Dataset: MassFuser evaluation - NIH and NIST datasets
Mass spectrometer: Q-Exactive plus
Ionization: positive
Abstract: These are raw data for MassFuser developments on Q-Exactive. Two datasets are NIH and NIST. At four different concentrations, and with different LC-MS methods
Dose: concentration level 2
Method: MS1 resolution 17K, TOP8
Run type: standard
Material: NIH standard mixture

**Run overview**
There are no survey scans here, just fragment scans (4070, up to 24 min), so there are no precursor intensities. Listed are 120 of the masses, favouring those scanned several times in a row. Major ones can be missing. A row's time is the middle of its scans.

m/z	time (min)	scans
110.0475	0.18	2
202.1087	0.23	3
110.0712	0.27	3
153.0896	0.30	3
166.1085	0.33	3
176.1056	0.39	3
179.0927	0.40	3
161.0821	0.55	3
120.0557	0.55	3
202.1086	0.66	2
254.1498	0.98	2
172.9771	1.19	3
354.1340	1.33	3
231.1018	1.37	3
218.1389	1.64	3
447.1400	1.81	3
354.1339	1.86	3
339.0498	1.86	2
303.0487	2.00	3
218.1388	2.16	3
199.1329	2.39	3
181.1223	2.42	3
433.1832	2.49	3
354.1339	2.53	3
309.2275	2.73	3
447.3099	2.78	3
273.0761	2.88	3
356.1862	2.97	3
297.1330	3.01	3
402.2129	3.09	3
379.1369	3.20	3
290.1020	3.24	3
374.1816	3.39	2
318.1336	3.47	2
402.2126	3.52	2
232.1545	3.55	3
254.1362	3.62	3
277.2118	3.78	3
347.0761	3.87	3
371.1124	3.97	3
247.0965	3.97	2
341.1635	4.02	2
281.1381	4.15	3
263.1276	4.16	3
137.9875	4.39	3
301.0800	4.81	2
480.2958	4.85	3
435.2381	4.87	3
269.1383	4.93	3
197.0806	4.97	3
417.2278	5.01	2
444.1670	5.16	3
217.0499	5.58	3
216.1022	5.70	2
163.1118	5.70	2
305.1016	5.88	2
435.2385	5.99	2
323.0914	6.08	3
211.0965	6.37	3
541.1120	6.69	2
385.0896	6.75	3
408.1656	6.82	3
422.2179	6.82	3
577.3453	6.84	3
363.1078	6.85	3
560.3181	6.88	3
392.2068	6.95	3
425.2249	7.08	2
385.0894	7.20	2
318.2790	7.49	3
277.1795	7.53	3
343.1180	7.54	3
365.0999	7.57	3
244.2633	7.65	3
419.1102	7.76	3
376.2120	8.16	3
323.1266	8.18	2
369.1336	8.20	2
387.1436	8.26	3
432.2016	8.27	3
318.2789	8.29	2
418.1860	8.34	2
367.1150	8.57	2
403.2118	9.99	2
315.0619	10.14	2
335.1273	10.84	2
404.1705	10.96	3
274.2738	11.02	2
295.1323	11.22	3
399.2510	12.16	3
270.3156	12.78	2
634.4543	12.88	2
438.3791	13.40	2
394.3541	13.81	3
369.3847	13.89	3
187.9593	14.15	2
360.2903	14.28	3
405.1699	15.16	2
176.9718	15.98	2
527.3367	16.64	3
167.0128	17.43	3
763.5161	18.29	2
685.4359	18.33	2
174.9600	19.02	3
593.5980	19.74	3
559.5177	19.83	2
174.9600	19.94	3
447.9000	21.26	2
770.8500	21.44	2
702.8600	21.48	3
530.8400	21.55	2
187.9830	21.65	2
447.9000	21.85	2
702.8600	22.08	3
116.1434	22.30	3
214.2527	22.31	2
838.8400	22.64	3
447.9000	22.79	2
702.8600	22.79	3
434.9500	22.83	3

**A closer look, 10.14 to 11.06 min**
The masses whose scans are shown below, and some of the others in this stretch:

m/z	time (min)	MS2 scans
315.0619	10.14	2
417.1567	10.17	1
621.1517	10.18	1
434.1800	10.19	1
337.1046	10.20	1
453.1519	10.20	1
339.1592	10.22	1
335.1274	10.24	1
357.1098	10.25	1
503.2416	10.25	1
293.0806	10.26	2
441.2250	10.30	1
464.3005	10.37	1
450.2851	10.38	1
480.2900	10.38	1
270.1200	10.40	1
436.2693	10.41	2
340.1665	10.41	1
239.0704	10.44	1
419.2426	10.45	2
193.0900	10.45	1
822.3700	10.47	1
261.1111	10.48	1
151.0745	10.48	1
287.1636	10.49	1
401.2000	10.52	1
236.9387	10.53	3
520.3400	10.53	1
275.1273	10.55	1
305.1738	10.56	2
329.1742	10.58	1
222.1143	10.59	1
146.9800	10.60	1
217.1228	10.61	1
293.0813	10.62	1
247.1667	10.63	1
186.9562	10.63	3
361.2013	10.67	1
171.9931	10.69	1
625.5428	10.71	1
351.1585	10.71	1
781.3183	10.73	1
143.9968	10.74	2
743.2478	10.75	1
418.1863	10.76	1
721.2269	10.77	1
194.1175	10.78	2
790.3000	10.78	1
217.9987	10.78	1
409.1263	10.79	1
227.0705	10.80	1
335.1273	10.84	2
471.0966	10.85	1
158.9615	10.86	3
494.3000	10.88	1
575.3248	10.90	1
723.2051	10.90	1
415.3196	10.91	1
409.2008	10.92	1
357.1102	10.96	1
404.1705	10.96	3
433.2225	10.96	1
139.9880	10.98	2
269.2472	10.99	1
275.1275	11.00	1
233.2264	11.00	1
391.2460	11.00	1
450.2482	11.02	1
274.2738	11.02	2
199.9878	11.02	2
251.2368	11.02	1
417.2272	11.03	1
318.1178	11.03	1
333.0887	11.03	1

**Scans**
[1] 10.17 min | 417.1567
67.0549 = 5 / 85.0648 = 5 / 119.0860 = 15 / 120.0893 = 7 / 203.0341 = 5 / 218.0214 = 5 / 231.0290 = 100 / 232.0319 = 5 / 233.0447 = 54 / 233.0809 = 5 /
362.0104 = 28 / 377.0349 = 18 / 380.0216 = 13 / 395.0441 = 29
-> Ion C22H25O8+, likely [M+H]+ of C22H24O8; structure open. Confidence 0.78. Class: Coumarins and derivatives.
Assigned peaks: 233.0809: C13H13O4+ loss of C9H12O4; 233.0447: C12H9O5+ loss of C10H16O3; 231.0290: C12H7O5+ loss of C10H18O3; 203.0341: C11H7O4+; 119.0860: C9H11+; 85.0648: C5H9O+; 67.0549: C5H7+
Ranked candidates for C22H24O8 [M+H]+: 0.05 CC=C(C)C(=O)OC(C)(C)C(O)COc1c2occc2c(OC)c2ccc(=O)oc12 (in silico); 0.05 7H-Furo[3,2-g][1]benzopyran, 2-butenoic acid deriv., CC=C(C)C(=O)OC(COc1c2ccoc2c(OC)c2oc(=O)ccc12)C(C)(C)O; 0.04 CC=C(C)C(=O)OC(COc1c2occc2c(OC)c2ccc(=O)oc12)C(C)(C)O; 0.86 something else

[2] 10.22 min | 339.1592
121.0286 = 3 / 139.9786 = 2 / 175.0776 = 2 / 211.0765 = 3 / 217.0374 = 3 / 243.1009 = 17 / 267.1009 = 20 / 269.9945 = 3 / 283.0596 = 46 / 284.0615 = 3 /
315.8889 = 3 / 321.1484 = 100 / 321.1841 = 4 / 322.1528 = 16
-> Ion formula probably C21H23O4+. This ion alone may not settle the call. Confidence 0.59.
Assigned peaks: 321.1484: C21H21O3+ loss of H2O; 267.1009: C17H15O3+ loss of C4H8O; 243.1009: C15H15O3+ loss of C6H8O

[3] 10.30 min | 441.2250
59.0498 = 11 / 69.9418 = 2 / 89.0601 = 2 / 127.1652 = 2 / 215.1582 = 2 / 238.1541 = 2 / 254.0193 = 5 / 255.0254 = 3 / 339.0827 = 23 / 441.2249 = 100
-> The ion is C24H34NaO6+. This ion alone may not settle the call.

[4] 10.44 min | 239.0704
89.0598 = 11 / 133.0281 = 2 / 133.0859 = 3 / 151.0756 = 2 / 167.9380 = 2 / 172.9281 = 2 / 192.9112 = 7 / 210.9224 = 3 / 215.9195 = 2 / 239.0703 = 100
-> Ion C15H11O3+, likely [M+H]+ of C15H10O3; structure open.

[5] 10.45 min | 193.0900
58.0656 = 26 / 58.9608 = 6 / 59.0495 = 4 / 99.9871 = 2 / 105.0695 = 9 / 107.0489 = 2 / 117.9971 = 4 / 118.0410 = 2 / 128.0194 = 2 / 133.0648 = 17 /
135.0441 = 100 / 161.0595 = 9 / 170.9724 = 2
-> No confident match or formula.

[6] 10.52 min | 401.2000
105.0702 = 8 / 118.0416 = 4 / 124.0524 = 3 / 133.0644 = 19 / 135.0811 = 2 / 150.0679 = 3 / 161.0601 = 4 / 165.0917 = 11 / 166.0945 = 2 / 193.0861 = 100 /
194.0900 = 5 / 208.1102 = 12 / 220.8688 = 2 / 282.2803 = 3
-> Low-mass fragments fit 165.0917 C10H13O2+, 105.0702 C8H9+.

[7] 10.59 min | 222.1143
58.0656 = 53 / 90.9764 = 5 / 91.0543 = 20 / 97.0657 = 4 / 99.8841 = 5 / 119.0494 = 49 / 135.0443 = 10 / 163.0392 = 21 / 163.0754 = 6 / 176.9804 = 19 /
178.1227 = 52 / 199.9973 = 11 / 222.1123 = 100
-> Low-mass fragments fit 91.0543 C7H7+, 58.0656 C3H8N+. Often a marker: 91.0543 (benzyl or tropylium); isomers are possible.

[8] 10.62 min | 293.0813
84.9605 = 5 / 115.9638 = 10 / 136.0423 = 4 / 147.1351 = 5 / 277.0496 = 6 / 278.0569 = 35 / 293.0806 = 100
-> Tentatively karanjin, COc1c(-c2ccccc2)oc2c(ccc3occc32)c1=O or a related isomer (C18H12O4, [M+H]+). Confidence 0.63. Class: Flavonoids.
Assigned peaks: 293.0806: C18H13O4+ precursor; 278.0569: C17H10O4+•; 277.0496: C17H9O4+ loss of CH4
Ranked candidates for C18H12O4 [M+H]+: 0.25 karanjin, COc1c(-c2ccccc2)oc2c(ccc3occc32)c1=O; 0.12 7-methoxy-8-phenylfuro[3,2-h]chromen-6-one, COc1c(-c2ccccc2)oc2c(ccc3ccoc32)c1=O; 0.07 Ponganone XI, COc1c(-c2ccccc2)oc2cc3occc3cc2c1=O; 0.56 something else

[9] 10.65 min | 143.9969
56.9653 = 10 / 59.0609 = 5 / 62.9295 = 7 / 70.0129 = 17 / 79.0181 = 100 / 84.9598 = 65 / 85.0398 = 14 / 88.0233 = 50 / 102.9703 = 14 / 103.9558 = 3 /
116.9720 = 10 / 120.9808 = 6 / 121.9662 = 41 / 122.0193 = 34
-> Low-mass fragments fit 79.0181 C5H3O+.

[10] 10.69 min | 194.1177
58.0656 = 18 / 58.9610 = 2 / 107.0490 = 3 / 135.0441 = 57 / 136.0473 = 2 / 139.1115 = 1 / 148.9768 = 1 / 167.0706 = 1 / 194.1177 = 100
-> [M]+ of C11H16NO2; best candidate, uncertain: (4-carboxyphenyl)methyl-trimethylazanium, C[N+](C)(C)Cc1ccc(C(=O)O)cc1. Confidence 0.58.
Assigned peaks: 194.1177: C11H16NO2+ precursor; 135.0441: C8H7O2+ loss of C3H9N; 107.0490: C7H7O+ loss of C4H9NO; 58.0656: C3H8N+ loss of C8H8O2
Ranked candidates for C11H16NO2 [M]+: 0.58 (4-carboxyphenyl)methyl-trimethylazanium, C[N+](C)(C)Cc1ccc(C(=O)O)cc1; 0.06 (3-carboxyphenyl)methyl-trimethylazanium, C[N+](C)(C)Cc1cccc(C(=O)O)c1; 0.36 something else

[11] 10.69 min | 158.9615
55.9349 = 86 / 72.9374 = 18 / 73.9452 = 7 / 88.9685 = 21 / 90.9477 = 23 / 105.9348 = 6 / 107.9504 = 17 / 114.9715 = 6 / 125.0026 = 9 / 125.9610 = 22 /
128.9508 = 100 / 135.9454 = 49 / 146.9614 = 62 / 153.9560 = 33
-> Reads as salt cluster ion. Confidence 0.80.

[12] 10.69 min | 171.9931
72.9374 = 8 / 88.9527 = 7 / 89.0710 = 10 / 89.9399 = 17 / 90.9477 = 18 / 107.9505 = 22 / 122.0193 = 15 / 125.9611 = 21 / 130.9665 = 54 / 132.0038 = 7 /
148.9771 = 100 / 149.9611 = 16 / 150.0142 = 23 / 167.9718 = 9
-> Reads as inorganic or metal-containing ion. Confidence 0.80.

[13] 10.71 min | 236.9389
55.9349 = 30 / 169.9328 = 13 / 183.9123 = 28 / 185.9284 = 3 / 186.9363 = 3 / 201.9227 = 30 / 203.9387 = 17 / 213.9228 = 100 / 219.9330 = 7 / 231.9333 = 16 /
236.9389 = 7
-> Reads as inorganic or metal-containing ion. Confidence 0.80.

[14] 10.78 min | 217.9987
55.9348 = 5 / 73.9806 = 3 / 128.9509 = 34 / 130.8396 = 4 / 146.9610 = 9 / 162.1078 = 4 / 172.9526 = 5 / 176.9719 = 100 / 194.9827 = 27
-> Reads as inorganic or metal-containing ion. Confidence 0.80.

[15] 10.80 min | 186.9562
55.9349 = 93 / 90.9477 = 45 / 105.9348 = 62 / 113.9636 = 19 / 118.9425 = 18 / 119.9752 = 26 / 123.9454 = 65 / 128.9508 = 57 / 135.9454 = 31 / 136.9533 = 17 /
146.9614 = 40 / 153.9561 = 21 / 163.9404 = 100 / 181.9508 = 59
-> Reads as inorganic or metal-containing ion. Confidence 0.80.

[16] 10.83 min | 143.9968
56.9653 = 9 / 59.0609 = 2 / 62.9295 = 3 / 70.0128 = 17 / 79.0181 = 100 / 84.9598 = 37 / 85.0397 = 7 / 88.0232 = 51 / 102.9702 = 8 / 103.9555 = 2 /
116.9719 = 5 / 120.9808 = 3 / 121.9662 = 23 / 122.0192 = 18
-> Low-mass fragments fit 79.0181 C5H3O+.

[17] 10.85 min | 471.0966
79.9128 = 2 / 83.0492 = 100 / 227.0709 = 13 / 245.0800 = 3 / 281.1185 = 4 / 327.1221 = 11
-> Tentative formulas, best first: C20H23O11S+ 0.79. Top candidate: [M+H]+ of C20H22O11S. If C20H23O11S+: fragment formulas: 327.1221 C19H19O5+, 227.0709 C14H11O3+, 83.0492 C5H7O+.

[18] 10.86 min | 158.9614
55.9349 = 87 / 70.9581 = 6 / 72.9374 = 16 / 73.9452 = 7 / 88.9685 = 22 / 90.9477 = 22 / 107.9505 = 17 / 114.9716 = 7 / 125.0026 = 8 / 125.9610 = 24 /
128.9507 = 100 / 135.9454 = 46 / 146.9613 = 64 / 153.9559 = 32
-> Reads as salt cluster ion. Confidence 0.80.

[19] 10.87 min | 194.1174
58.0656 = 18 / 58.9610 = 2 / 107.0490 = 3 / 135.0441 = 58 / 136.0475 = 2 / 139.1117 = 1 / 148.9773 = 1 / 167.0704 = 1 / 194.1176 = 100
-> [M]+ of C11H16NO2; best candidate, uncertain: (4-carboxyphenyl)methyl-trimethylazanium, C[N+](C)(C)Cc1ccc(C(=O)O)cc1. Confidence 0.58.
Assigned peaks: 194.1176: C11H16NO2+ precursor; 135.0441: C8H7O2+ loss of C3H9N; 107.0490: C7H7O+ loss of C4H9NO; 58.0656: C3H8N+ loss of C8H8O2
Ranked candidates for C11H16NO2 [M]+: 0.58 (4-carboxyphenyl)methyl-trimethylazanium, C[N+](C)(C)Cc1ccc(C(=O)O)cc1; 0.06 (3-carboxyphenyl)methyl-trimethylazanium, C[N+](C)(C)Cc1cccc(C(=O)O)c1; 0.36 something else

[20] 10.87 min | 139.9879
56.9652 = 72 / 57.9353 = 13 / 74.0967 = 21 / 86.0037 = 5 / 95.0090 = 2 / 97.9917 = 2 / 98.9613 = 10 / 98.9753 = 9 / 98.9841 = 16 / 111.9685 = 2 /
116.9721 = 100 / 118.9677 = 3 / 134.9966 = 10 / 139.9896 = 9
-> Reads as inorganic or metal-containing ion. Confidence 0.80.

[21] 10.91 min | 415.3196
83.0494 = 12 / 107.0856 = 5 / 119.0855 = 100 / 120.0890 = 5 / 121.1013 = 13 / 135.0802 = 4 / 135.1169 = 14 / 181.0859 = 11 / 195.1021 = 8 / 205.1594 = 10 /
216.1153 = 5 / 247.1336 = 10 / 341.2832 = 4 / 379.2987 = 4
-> Ion formula probably C27H43O3+. Confidence 0.80.
Assigned peaks: 379.2987: C27H39O+ loss of 2 H2O; 341.2832: C24H37O+ loss of C3H6O2; 247.1336: C15H19O3+ loss of C12H24; 205.1594: C14H21O+; 195.1021: C11H15O3+; 181.0859: C10H13O3+; 135.1169: C10H15+; 135.0802: C9H11O+; 121.1013: C9H13+; 119.0855: C9H11+; 107.0856: C8H11+; 83.0494: C5H7O+

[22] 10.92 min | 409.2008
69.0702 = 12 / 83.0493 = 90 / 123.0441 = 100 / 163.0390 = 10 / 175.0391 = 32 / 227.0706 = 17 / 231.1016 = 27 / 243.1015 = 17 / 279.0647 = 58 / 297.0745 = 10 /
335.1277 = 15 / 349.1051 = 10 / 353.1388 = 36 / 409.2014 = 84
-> [M+H]+ of C25H28O5. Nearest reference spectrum 3-(2,4-dihydroxyphenyl)-7-hydroxy-6,8-bis(3-methylbut-2-enyl)-2,3-dihydrochromen-4-one, CC(C)=CCc1cc2c(c(CC=C(C)C)c1O)OCC(c1ccc(O)cc1O)C2=O; the fit is partial, so an isomer is as likely. (Isoflavonoids).
Assigned peaks: 409.2014: C25H29O5+ precursor; 353.1388: C21H21O5+ loss of C4H8; 335.1277: C21H19O4+ loss of C4H10O; 297.0745: C17H13O5+ loss of C8H16; 279.0647: C17H11O4+ loss of C8H18O; 243.1015: C15H15O3+ loss of C10H14O2; 231.1016: C14H15O3+ loss of C11H14O2; 175.0391: C10H7O3+; 163.0390: C9H7O3+; 123.0441: C7H7O2+; 69.0702: C5H9+

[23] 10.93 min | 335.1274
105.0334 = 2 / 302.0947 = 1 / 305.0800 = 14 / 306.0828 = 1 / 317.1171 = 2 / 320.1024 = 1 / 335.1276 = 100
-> [M+H]+ of C21H18O4; probably Isopongaflavone, COc1cc2c(c3oc(-c4ccccc4)cc(=O)c13)C=CC(C)(C)O2 or a near isomer. Confidence 0.72.
Assigned peaks: 335.1276: C21H19O4+ precursor; 317.1171: C21H17O3+ loss of H2O; 305.0800: C19H13O4+ loss of C2H6; 105.0334: C7H5O+

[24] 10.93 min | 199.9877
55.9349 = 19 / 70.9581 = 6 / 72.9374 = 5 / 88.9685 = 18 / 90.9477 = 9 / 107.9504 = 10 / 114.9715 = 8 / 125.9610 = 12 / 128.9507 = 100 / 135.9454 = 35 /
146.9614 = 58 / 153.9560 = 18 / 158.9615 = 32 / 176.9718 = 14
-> Reads as inorganic or metal-containing ion. Confidence 0.80.

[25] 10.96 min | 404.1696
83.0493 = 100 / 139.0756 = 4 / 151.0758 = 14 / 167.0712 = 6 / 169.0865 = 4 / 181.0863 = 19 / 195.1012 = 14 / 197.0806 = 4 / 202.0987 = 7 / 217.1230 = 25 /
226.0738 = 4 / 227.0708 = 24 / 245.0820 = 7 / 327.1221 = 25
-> Ion C21H26NO7+, likely [M+NH4]+ of C21H22O7; structure open. Confidence 0.94.
Assigned peaks: 327.1221: C19H19O5+ loss of C2H7NO2; 245.0820: C14H13O4+ loss of C7H13NO3; 227.0708: C14H11O3+ loss of C7H15NO4; 217.1230: C14H17O2+ loss of C7H9NO5; 195.1012: C11H15O3+; 181.0863: C10H13O3+; 169.0865: C9H13O3+; 167.0712: C9H11O3+; 151.0758: C9H11O2+; 139.0756: C8H11O2+; 83.0493: C5H7O+

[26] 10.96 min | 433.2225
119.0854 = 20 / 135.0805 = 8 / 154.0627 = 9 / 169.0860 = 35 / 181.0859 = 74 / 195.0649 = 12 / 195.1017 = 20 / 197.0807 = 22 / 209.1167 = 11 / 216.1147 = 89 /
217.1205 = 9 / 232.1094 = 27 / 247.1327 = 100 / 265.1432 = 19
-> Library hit: 3,4-dimethyl-2,5-bis(3,4,5-trimethoxyphenyl)oxolane; C24H32O7; [M+H]+; COc1cc(C2OC(c3cc(OC)c(OC)c(OC)c3)C(C)C2C)cc(OC)c1OC. Class: Lignans, neolignans and related compounds > Furanoid lignans.
Assigned peaks: 265.1432: C15H21O4+ (*C1OC(c2cc(OC)c(OC)c(OC)c2)C(C)C1C); 247.1327: C15H19O3+ loss of C9H14O4; 232.1094: C14H16O3+•; 216.1147: C14H16O2+•; 209.1167: C12H17O3+; 197.0807: C10H13O4+; 195.1017: C11H15O3+; 195.0649: C10H11O4+; 181.0859: C10H13O3+; 169.0860: C9H13O3+ (*c1cc(OC)c(OC)c(OC)c1)

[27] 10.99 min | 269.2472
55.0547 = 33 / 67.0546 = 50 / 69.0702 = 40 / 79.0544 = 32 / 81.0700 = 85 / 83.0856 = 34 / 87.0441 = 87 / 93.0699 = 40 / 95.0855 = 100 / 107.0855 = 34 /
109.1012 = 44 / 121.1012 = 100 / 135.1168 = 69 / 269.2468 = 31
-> The ion is C17H33O2+. Confidence 1.00.
Assigned peaks: 269.2468: C17H33O2+ precursor; 135.1168: C10H15+; 121.1012: C9H13+; 109.1012: C8H13+ loss of C9H20O2; 107.0855: C8H11+; 95.0855: C7H11+ loss of C10H22O2; 93.0699: C7H9+; 87.0441: C4H7O2+ loss of C13H26; 83.0856: C6H11+ loss of C11H22O2; 81.0700: C6H9+ loss of C11H24O2; 79.0544: C6H7+; 69.0702: C5H9+; 67.0546: C5H7+; 55.0547: C4H7+

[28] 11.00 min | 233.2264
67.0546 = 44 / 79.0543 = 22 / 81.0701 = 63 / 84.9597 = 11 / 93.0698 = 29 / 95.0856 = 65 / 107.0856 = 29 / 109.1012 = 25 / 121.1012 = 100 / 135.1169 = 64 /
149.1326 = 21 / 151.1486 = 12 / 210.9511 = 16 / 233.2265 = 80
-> The ion is C17H29+. Confidence 1.00.
Assigned peaks: 233.2265: C17H29+ precursor; 151.1486: C11H19+ loss of C6H10; 149.1326: C11H17+ loss of C6H12; 135.1169: C10H15+ loss of C7H14; 121.1012: C9H13+ loss of C8H16; 109.1012: C8H13+ loss of C9H16; 107.0856: C8H11+ loss of C9H18; 95.0856: C7H11+ loss of C10H18; 93.0698: C7H9+ loss of C10H20; 81.0701: C6H9+ loss of C11H20; 79.0543: C6H7+ loss of C11H22; 67.0546: C5H7+ loss of C12H22

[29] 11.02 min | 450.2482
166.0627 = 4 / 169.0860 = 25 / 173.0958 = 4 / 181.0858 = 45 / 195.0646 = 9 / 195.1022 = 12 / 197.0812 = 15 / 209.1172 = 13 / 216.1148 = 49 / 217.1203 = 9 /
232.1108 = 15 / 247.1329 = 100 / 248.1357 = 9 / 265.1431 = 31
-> Appears at about the same time as scan 26, and together they fit one molecule, C24H32O7, as [M+H]+ there and [M+NH4]+ here. Level 2: 3,4-dimethyl-2,5-bis(3,4,5-trimethoxyphenyl)oxolane | C24H32O7 | [M+NH4]+ | COc1cc(C2OC(c3cc(OC)c(OC)c(OC)c3)C(C)C2C)cc(OC)c1OC. Belongs to Lignans, neolignans and related compounds / Furanoid lignans.
Assigned peaks: 265.1431: C15H21O4+ (*C1OC(c2cc(OC)c(OC)c(OC)c2)C(C)C1C); 247.1329: C15H19O3+; 216.1148: C14H16O2+•; 209.1172: C12H17O3+; 197.0812: C10H13O4+; 195.1022: C11H15O3+; 195.0646: C10H11O4+; 181.0858: C10H13O3+; 173.0958: C12H13O+; 169.0860: C9H13O3+ (*c1cc(OC)c(OC)c(OC)c1)

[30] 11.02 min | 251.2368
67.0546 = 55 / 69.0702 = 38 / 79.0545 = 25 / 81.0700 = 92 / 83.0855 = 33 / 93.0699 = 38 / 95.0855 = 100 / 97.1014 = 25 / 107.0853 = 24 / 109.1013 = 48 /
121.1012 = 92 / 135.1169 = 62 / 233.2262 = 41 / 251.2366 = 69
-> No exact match. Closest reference: FA 18:1 ([M+H-H2O]+ 265.2526), shifted by -14.0157 (-CH2). That gives C17H31O+. The formula is firmer than the structure.
Assigned peaks: 251.2366: C17H31O+ precursor; 233.2262: C17H29+ loss of H2O; 135.1169: C10H15+ loss of C7H16O; 121.1012: C9H13+ loss of C8H18O; 109.1013: C8H13+ loss of C9H18O; 107.0853: C8H11+ loss of C9H20O; 97.1014: C7H13+ loss of C10H18O; 95.0855: C7H11+ loss of C10H20O; 93.0699: C7H9+ loss of C10H22O; 83.0855: C6H11+ loss of C11H20O; 81.0700: C6H9+ loss of C11H22O; 79.0545: C6H7+ loss of C11H24O; 69.0702: C5H9+ loss of C12H22O; 67.0546: C5H7+ loss of C12H24O

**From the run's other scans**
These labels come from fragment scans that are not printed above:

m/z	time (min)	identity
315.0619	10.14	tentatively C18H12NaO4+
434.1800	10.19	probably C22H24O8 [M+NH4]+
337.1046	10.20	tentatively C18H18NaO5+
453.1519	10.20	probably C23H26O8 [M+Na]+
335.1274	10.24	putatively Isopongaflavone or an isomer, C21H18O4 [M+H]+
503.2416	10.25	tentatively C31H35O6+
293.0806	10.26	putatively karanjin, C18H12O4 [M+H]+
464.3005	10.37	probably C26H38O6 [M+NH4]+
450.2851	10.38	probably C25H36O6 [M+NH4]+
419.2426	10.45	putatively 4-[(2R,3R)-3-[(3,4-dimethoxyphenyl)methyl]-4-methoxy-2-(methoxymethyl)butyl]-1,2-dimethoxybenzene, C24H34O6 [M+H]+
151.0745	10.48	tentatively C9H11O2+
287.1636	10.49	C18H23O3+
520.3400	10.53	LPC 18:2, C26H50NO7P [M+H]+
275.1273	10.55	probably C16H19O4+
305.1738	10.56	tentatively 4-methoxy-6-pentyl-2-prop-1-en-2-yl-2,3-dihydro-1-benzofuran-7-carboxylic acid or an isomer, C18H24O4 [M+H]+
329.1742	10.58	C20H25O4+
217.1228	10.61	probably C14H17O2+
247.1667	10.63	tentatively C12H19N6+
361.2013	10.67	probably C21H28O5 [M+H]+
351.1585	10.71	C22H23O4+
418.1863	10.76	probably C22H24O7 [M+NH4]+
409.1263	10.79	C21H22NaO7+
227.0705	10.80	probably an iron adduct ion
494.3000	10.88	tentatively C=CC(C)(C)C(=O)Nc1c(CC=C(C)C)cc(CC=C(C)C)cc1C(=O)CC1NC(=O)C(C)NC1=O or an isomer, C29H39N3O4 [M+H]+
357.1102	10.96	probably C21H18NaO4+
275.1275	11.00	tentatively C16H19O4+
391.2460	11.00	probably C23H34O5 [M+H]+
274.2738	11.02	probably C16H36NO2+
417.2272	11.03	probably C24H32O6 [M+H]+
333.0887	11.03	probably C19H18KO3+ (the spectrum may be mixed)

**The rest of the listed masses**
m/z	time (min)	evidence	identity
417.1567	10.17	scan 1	probably C22H24O8 [M+H]+
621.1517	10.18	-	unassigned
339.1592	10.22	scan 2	tentatively C21H23O4+
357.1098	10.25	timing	probably [M+Na]+ of the molecule that gives 335.1274 (putatively Isopongaflavone or an isomer)
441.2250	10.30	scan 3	probably C24H34NaO6+
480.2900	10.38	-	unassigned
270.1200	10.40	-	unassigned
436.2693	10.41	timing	probably [M+NH4]+ of the molecule that gives 419.2426 (C24H34O6)
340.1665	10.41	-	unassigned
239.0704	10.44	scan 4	probably C15H10O3 [M+H]+
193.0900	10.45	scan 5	unassigned
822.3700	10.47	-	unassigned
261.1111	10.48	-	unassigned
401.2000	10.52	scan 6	unassigned
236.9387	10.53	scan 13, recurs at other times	probably an inorganic or metal-containing ion (perhaps background, or a peak's tail)
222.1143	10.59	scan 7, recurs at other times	unassigned (perhaps background, or a peak's tail)
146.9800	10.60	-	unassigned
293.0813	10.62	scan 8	tentatively karanjin or an isomer, C18H12O4 [M+H]+
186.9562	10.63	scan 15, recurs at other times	probably an inorganic or metal-containing ion (perhaps background, or a peak's tail)
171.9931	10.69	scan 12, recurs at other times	probably an inorganic or metal-containing ion (perhaps background, or a peak's tail)
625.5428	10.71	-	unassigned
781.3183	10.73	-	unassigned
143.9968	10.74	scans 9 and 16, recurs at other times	unassigned (perhaps background, or a peak's tail)
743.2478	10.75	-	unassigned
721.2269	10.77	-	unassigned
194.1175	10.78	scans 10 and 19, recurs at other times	tentatively (4-carboxyphenyl)methyl-trimethylazanium, C11H16NO2 [M]+, usually a lab contaminant (perhaps background, or a peak's tail)
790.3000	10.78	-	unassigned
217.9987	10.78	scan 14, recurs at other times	probably an inorganic or metal-containing ion (perhaps background, or a peak's tail)
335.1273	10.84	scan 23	likely Isopongaflavone or an isomer, C21H18O4 [M+H]+
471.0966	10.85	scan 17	unassigned
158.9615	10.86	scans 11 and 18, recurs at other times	probably a salt cluster ion (perhaps background, or a peak's tail)
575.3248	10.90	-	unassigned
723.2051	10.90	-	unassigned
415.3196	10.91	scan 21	tentatively C27H43O3+
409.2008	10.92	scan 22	tentatively 3-(2,4-dihydroxyphenyl)-7-hydroxy-6,8-bis(3-methylbut-2-enyl)-2,3-dihydrochromen-4-one or an isomer, C25H28O5 [M+H]+
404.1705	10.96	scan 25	probably C21H22O7 [M+NH4]+
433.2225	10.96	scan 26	putatively 3,4-dimethyl-2,5-bis(3,4,5-trimethoxyphenyl)oxolane, C24H32O7 [M+H]+
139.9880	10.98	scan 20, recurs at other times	probably an inorganic or metal-containing ion (perhaps background, or a peak's tail)
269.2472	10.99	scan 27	C17H33O2+
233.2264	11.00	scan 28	C17H29+
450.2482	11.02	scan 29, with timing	probably [M+NH4]+ of the molecule that gives 433.2225 (C24H32O7)
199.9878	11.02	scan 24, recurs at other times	probably an inorganic or metal-containing ion (perhaps background, or a peak's tail)
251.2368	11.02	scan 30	C17H31O+
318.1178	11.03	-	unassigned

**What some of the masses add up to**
- At 10.24 min, 2 masses probably come from one molecule, putatively Isopongaflavone or an isomer (C21H18O4): 335.1274 [M+H]+ and 357.1098 [M+Na]+.
- At 10.45 min, 2 masses probably come from one molecule, putatively 4-[(2R,3R)-3-[(3,4-dimethoxyphenyl)methyl]-4-methoxy-2-(methoxymethyl)butyl]-1,2-dimethoxybenzene (C24H34O6): 419.2426 [M+H]+ and 436.2693 [M+NH4]+.
- At 10.96 min, 2 masses probably come from one molecule, putatively 3,4-dimethyl-2,5-bis(3,4,5-trimethoxyphenyl)oxolane (C24H32O7): 433.2225 [M+H]+ and 450.2482 [M+NH4]+.